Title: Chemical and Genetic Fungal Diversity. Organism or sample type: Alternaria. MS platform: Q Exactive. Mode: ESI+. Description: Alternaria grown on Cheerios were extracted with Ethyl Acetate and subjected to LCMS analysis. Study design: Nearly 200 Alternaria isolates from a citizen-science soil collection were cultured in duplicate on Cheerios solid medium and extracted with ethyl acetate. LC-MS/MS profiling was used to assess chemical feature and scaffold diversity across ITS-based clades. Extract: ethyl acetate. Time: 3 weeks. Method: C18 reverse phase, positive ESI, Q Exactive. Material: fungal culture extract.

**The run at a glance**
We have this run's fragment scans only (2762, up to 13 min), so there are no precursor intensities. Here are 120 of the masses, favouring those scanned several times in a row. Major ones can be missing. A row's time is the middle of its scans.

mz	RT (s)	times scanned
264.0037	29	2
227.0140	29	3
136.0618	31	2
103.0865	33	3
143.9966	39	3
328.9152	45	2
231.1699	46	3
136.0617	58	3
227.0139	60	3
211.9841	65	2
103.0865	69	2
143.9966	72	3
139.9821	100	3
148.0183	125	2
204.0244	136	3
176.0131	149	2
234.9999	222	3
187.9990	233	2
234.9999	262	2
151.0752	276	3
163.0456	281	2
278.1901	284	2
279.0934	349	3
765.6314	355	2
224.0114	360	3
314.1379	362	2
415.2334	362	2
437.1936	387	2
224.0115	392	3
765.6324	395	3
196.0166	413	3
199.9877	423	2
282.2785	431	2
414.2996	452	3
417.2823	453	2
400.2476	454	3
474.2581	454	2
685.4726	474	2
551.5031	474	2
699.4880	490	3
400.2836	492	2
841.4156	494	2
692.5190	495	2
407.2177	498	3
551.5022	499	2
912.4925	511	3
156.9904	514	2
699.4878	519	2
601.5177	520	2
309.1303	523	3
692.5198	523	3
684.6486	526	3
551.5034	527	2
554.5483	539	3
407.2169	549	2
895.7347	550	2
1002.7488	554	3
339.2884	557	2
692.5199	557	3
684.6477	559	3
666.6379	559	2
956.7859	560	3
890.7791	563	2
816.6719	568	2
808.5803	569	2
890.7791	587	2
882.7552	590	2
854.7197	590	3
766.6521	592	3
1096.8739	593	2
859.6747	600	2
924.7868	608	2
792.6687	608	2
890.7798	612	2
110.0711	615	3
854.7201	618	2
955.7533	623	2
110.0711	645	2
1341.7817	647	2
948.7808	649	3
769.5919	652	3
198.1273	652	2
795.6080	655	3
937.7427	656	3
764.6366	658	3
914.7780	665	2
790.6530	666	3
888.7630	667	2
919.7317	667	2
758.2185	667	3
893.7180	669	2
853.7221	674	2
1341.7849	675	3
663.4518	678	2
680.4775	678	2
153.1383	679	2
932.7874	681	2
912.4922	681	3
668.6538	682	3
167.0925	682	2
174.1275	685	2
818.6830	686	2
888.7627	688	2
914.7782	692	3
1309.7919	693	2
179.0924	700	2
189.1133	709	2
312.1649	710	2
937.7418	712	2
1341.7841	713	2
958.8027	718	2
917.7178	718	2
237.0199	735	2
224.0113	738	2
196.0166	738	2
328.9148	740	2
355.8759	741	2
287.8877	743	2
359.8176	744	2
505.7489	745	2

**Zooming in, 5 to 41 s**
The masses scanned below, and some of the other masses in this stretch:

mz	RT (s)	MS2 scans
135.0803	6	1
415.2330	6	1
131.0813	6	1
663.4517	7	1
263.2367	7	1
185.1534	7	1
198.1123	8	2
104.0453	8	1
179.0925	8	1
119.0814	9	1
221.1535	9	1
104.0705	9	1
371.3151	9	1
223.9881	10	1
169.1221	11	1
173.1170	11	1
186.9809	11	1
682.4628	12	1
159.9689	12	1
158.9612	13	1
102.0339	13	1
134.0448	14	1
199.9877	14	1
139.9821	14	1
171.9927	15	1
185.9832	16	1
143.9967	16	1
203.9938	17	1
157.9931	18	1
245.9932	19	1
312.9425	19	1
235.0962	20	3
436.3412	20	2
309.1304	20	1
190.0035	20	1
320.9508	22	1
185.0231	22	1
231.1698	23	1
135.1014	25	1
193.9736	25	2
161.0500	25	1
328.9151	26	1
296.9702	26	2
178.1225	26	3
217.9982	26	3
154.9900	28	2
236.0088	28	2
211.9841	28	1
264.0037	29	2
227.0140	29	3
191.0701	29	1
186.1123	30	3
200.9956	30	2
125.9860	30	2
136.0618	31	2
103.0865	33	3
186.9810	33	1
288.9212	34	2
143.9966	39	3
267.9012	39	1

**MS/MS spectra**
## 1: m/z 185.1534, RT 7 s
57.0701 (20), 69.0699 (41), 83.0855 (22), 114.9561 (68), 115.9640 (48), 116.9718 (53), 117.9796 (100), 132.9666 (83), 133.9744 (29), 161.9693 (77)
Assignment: Ion C11H21O2+, likely [M+H]+ of C11H20O2; structure open. Some main peaks are unassigned, so the spectrum may be mixed.

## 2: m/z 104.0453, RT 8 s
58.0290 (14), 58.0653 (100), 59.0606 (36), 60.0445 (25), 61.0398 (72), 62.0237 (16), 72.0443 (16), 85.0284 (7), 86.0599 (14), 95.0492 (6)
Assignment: Ion formula probably C2H6N3O2+.

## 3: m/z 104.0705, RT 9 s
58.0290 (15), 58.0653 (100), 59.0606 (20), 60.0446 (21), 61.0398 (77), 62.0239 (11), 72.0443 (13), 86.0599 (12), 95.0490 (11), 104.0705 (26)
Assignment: Ion C4H10NO2+, likely [M+H]+ of C4H9NO2; structure open.
Peak assignments:
- 58.0290 = C2H4NO+
- 58.0653 = C3H8N+
- 60.0446 = C2H6NO+
- 62.0239 = CH4NO2+
- 72.0443 = C3H6NO+
- 86.0599 = C4H8NO+
- 104.0705 = precursor

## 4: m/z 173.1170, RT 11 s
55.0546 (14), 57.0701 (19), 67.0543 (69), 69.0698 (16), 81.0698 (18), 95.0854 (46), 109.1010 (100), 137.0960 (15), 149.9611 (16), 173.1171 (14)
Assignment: Composition C9H17O3+; not identified further.
Peak assignments:
- 55.0546 = C4H7+
- 57.0701 = C4H9+
- 67.0543 = C5H7+
- 69.0698 = C5H9+
- 81.0698 = C6H9+
- 95.0854 = C7H11+
- 109.1010 = C8H13+
- 137.0960 = C9H13O+
- 173.1171 = precursor

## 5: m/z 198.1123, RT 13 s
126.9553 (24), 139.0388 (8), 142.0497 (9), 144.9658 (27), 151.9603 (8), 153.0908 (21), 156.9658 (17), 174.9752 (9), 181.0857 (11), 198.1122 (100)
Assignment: Ion formula probably C10H16NO3+.

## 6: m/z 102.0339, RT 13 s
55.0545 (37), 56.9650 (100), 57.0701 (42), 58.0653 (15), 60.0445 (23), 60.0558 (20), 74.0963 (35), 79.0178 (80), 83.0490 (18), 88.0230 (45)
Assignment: Ion formula probably C7H4N+. This ion alone may not settle the call.

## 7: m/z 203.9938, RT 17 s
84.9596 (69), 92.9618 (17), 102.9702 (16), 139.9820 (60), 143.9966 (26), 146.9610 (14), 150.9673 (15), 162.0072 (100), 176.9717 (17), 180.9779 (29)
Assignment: Reads as inorganic or metal-containing ion.

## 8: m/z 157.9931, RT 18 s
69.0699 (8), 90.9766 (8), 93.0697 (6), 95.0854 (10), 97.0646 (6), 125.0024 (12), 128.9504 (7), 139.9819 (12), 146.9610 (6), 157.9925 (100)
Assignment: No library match. Formula: undetermined. Mass differences fit H2O to 139.9819.

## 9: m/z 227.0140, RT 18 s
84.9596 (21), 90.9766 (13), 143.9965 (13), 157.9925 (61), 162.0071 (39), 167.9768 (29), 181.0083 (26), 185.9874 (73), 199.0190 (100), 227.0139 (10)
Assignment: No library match. Formula: undetermined. Mass differences fit CO to 199.0190, CH2O2 to 181.0083.

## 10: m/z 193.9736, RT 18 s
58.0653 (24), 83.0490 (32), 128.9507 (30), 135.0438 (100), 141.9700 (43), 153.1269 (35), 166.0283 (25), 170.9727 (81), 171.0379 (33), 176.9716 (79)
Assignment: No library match. Formula: undetermined.

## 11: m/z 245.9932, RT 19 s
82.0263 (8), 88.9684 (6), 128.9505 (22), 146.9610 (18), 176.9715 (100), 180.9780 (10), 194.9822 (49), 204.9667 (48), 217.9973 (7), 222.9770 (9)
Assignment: Reads as inorganic or metal-containing ion.

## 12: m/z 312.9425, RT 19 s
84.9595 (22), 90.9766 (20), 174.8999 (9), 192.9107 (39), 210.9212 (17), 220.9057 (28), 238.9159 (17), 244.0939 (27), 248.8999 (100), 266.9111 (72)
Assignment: Reads as inorganic or metal-containing ion.

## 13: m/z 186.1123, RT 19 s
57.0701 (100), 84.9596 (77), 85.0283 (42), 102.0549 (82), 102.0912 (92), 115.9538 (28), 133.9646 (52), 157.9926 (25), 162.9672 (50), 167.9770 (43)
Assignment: Ion formula probably C9H16NO3+. A better scan would help confirm this. Some main peaks are unassigned, so the spectrum may be mixed.

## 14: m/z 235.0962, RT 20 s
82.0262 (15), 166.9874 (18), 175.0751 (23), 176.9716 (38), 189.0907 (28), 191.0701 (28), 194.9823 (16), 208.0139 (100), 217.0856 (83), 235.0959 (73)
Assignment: Ion C13H15O4+, likely [M+H]+ of C13H14O4; structure open.

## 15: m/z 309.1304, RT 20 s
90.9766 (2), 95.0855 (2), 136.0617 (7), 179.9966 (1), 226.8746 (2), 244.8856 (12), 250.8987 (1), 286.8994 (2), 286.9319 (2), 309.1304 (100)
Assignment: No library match. Formula: undetermined. Low-mass fragments fit 136.0617 C5H6N5+, 95.0855 C7H11+.

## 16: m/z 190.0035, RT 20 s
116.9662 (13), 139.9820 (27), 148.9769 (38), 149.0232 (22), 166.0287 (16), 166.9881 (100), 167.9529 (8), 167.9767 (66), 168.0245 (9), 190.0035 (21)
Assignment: Reads as inorganic or metal-containing ion.

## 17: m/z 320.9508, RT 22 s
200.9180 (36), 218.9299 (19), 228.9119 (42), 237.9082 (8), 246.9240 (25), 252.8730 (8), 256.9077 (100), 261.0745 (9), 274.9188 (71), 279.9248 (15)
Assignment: Reads as inorganic or metal-containing ion.

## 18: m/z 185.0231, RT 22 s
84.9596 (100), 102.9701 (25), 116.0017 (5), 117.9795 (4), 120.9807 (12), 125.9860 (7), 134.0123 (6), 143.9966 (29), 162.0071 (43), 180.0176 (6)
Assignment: Reads as calcium adduct ion (CaC5H9N2O3+).

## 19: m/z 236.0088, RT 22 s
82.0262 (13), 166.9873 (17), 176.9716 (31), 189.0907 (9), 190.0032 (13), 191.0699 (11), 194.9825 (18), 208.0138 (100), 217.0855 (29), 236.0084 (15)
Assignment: Reads as metal adduct ion.

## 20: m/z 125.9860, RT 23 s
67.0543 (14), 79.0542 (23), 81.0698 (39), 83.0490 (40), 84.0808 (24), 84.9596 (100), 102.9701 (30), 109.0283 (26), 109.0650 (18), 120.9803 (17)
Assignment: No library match. Formula: undetermined.

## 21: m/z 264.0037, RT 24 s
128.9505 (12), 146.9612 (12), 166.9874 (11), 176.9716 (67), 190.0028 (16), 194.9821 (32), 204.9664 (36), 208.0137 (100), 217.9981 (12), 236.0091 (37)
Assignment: Reads as inorganic or metal-containing ion.

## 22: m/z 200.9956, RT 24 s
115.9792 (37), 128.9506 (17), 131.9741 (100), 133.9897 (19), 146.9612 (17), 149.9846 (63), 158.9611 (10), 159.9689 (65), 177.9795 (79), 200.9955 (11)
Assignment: Reads as inorganic or metal-containing ion.

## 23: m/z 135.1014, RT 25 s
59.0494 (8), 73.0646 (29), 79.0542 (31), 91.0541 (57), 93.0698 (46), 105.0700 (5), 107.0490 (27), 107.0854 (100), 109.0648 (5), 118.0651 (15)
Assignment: Ion C6H15O3+, likely [M+H]+ of C6H14O3; structure open.

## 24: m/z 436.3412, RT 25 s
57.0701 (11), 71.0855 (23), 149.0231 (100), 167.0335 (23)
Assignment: Ion C26H46NO4+, likely [M+NH4]+ of C26H42O4; structure open. Class: Benzene and substituted derivatives.
Possible structures for C26H42O4 [M+NH4]+ (probability):
- Dinonyl phthalate, CCCCCCCCCOC(=O)c1ccccc1C(=O)OCCCCCCCCC, p=11%
- Octyl decyl phthalate, CCCCCCCCCCOC(=O)c1ccccc1C(=O)OCCCCCCCC, p=5%
- 1-O-heptyl 2-O-undecyl benzene-1,2-dicarboxylate, CCCCCCCCCCCOC(=O)c1ccccc1C(=O)OCCCCCCC, p=4%
- bis(2-ethylheptyl) benzene-1,2-dicarboxylate, CCCCCC(CC)COC(=O)c1ccccc1C(=O)OCC(CC)CCCCC, p=3%
- other, p=77%
Peak assignments:
- 57.0701 = C4H9+
- 71.0855 = C5H11+
- 149.0231 = C8H5O3+
- 167.0335 = C8H7O4+

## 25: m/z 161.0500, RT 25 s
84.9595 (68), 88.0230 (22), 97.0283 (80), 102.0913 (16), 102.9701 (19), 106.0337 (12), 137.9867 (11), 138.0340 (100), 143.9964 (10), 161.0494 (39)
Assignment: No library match. Formula: undetermined.

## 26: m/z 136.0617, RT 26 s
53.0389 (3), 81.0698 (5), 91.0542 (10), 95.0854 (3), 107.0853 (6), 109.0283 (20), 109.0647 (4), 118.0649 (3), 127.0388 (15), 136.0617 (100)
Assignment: Ion formula probably C5H6N5+.

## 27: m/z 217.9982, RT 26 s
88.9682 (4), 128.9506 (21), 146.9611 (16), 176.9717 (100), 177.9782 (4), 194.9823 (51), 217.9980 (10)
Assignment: Reads as inorganic or metal-containing ion.

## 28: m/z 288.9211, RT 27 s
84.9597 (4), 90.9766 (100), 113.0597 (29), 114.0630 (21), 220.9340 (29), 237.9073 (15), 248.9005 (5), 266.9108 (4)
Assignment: Reads as inorganic or metal-containing ion. A better scan would help confirm this.

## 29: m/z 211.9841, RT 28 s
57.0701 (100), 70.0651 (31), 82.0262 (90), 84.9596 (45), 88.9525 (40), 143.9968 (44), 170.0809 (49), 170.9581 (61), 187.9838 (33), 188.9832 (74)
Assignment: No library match. Formula: undetermined.

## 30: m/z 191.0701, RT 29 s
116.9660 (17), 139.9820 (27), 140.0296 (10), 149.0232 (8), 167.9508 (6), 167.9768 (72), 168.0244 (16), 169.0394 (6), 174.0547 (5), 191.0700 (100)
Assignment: Ion formula probably C11H11O3+. A better scan would help confirm this. Some main peaks are unassigned, so the spectrum may be mixed.

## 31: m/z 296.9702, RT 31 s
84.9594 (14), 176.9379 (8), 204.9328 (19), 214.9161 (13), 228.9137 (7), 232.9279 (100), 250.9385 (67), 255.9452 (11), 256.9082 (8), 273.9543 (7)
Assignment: Reads as inorganic or metal-containing ion.

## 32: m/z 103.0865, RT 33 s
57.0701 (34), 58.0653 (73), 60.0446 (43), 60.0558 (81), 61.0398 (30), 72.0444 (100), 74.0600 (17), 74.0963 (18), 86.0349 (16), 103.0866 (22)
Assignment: Ion C4H11N2O+, likely [M+H]+ of C4H10N2O; structure open.
Peak assignments:
- 58.0653 = C3H8N+
- 60.0446 = C2H6NO+
- 72.0444 = C3H6NO+
- 74.0600 = C3H8NO+
- 103.0866 = precursor

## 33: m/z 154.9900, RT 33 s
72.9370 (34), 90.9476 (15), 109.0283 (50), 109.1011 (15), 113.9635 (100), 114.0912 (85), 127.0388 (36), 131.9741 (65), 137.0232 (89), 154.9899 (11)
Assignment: Reads as iron adduct ion (FeC4H7N2O+).

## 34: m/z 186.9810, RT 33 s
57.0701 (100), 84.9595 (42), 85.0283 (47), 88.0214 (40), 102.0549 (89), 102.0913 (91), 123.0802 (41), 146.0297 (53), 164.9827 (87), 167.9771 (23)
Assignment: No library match. Formula: undetermined.

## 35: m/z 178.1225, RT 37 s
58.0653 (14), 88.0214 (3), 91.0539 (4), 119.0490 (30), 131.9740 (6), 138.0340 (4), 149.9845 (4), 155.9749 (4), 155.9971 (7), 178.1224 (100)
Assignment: Composition C11H16NO+; not identified further. A better scan would help confirm this.
Possible structures for C11H16NO [M]+ (probability):
- (2-formylphenyl)methyl-trimethylazanium, C[N+](C)(C)Cc1ccccc1C=O, p=17%
- trimethyl(phenacyl)azanium, C[N+](C)(C)CC(=O)c1ccccc1, p=4%
- (3-formylphenyl)methyl-trimethylazanium, C[N+](C)(C)Cc1cccc(C=O)c1, p=4%
- other, p=75%
Peak assignments:
- 58.0653 = C3H8N+
- 91.0539 = C7H7+
- 119.0490 = C8H7O+
- 178.1224 = precursor

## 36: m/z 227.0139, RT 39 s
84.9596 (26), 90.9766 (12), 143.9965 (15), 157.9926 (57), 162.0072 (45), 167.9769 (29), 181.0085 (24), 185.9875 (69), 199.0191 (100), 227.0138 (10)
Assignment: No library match. Formula: undetermined. Mass differences fit CO to 199.0191, CH2O2 to 181.0085.

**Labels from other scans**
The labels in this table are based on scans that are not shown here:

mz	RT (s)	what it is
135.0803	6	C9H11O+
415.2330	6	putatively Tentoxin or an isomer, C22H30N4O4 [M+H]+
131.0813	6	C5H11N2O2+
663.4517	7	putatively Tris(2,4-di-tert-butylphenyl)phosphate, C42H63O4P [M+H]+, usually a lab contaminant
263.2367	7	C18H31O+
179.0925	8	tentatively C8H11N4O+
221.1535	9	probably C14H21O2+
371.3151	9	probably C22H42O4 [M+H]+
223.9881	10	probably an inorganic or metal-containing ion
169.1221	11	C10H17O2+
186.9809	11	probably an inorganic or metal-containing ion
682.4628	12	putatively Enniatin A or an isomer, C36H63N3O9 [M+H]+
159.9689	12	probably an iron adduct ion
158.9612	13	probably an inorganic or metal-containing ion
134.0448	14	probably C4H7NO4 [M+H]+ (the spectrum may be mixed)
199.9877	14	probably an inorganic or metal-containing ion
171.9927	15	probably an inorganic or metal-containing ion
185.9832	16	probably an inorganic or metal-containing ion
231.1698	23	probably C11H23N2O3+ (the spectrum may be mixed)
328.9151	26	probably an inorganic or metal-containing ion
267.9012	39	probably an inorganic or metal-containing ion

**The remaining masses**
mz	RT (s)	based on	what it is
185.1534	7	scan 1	probably C11H20O2 [M+H]+ (the spectrum may be mixed)
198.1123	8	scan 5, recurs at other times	tentatively C10H16NO3+ (perhaps background, or a peak's tail)
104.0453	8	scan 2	tentatively C2H6N3O2+
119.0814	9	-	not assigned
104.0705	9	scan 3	probably C4H9NO2 [M+H]+
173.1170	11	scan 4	C9H17O3+
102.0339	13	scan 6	tentatively C7H4N+
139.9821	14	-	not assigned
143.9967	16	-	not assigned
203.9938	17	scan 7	probably an inorganic or metal-containing ion
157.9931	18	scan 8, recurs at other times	not assigned (perhaps background, or a peak's tail)
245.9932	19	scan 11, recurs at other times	probably an inorganic or metal-containing ion (perhaps background, or a peak's tail)
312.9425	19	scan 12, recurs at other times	probably an inorganic or metal-containing ion (perhaps background, or a peak's tail)
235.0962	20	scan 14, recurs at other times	probably C13H14O4 [M+H]+ (perhaps background, or a peak's tail)
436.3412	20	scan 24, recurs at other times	probably C26H42O4 [M+NH4]+ (perhaps background, or a peak's tail)
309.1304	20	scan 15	not assigned
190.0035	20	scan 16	probably an inorganic or metal-containing ion
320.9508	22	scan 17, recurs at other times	probably an inorganic or metal-containing ion (perhaps background, or a peak's tail)
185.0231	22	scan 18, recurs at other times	probably a calcium adduct ion (perhaps background, or a peak's tail)
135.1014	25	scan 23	probably C6H14O3 [M+H]+
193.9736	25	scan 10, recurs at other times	not assigned (perhaps background, or a peak's tail)
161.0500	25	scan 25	not assigned
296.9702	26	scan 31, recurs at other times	probably an inorganic or metal-containing ion (perhaps background, or a peak's tail)
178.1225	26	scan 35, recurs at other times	probably C11H16NO+ (perhaps background, or a peak's tail)
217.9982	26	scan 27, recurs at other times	probably an inorganic or metal-containing ion (perhaps background, or a peak's tail)
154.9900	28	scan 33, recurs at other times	probably an iron adduct ion (perhaps background, or a peak's tail)
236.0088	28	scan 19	probably a metal adduct ion
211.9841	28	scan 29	not assigned
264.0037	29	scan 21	probably an inorganic or metal-containing ion
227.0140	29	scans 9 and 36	not assigned
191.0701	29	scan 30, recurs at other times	tentatively C11H11O3+ (the spectrum may be mixed) (perhaps background, or a peak's tail)
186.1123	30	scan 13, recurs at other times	tentatively C9H16NO3+ (the spectrum may be mixed) (perhaps background, or a peak's tail)
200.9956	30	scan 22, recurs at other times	probably an inorganic or metal-containing ion (perhaps background, or a peak's tail)
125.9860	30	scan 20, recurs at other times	not assigned (perhaps background, or a peak's tail)
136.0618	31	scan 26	tentatively C5H6N5+
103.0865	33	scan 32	probably C4H10N2O [M+H]+
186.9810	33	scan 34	not assigned
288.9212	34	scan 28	probably an inorganic or metal-containing ion
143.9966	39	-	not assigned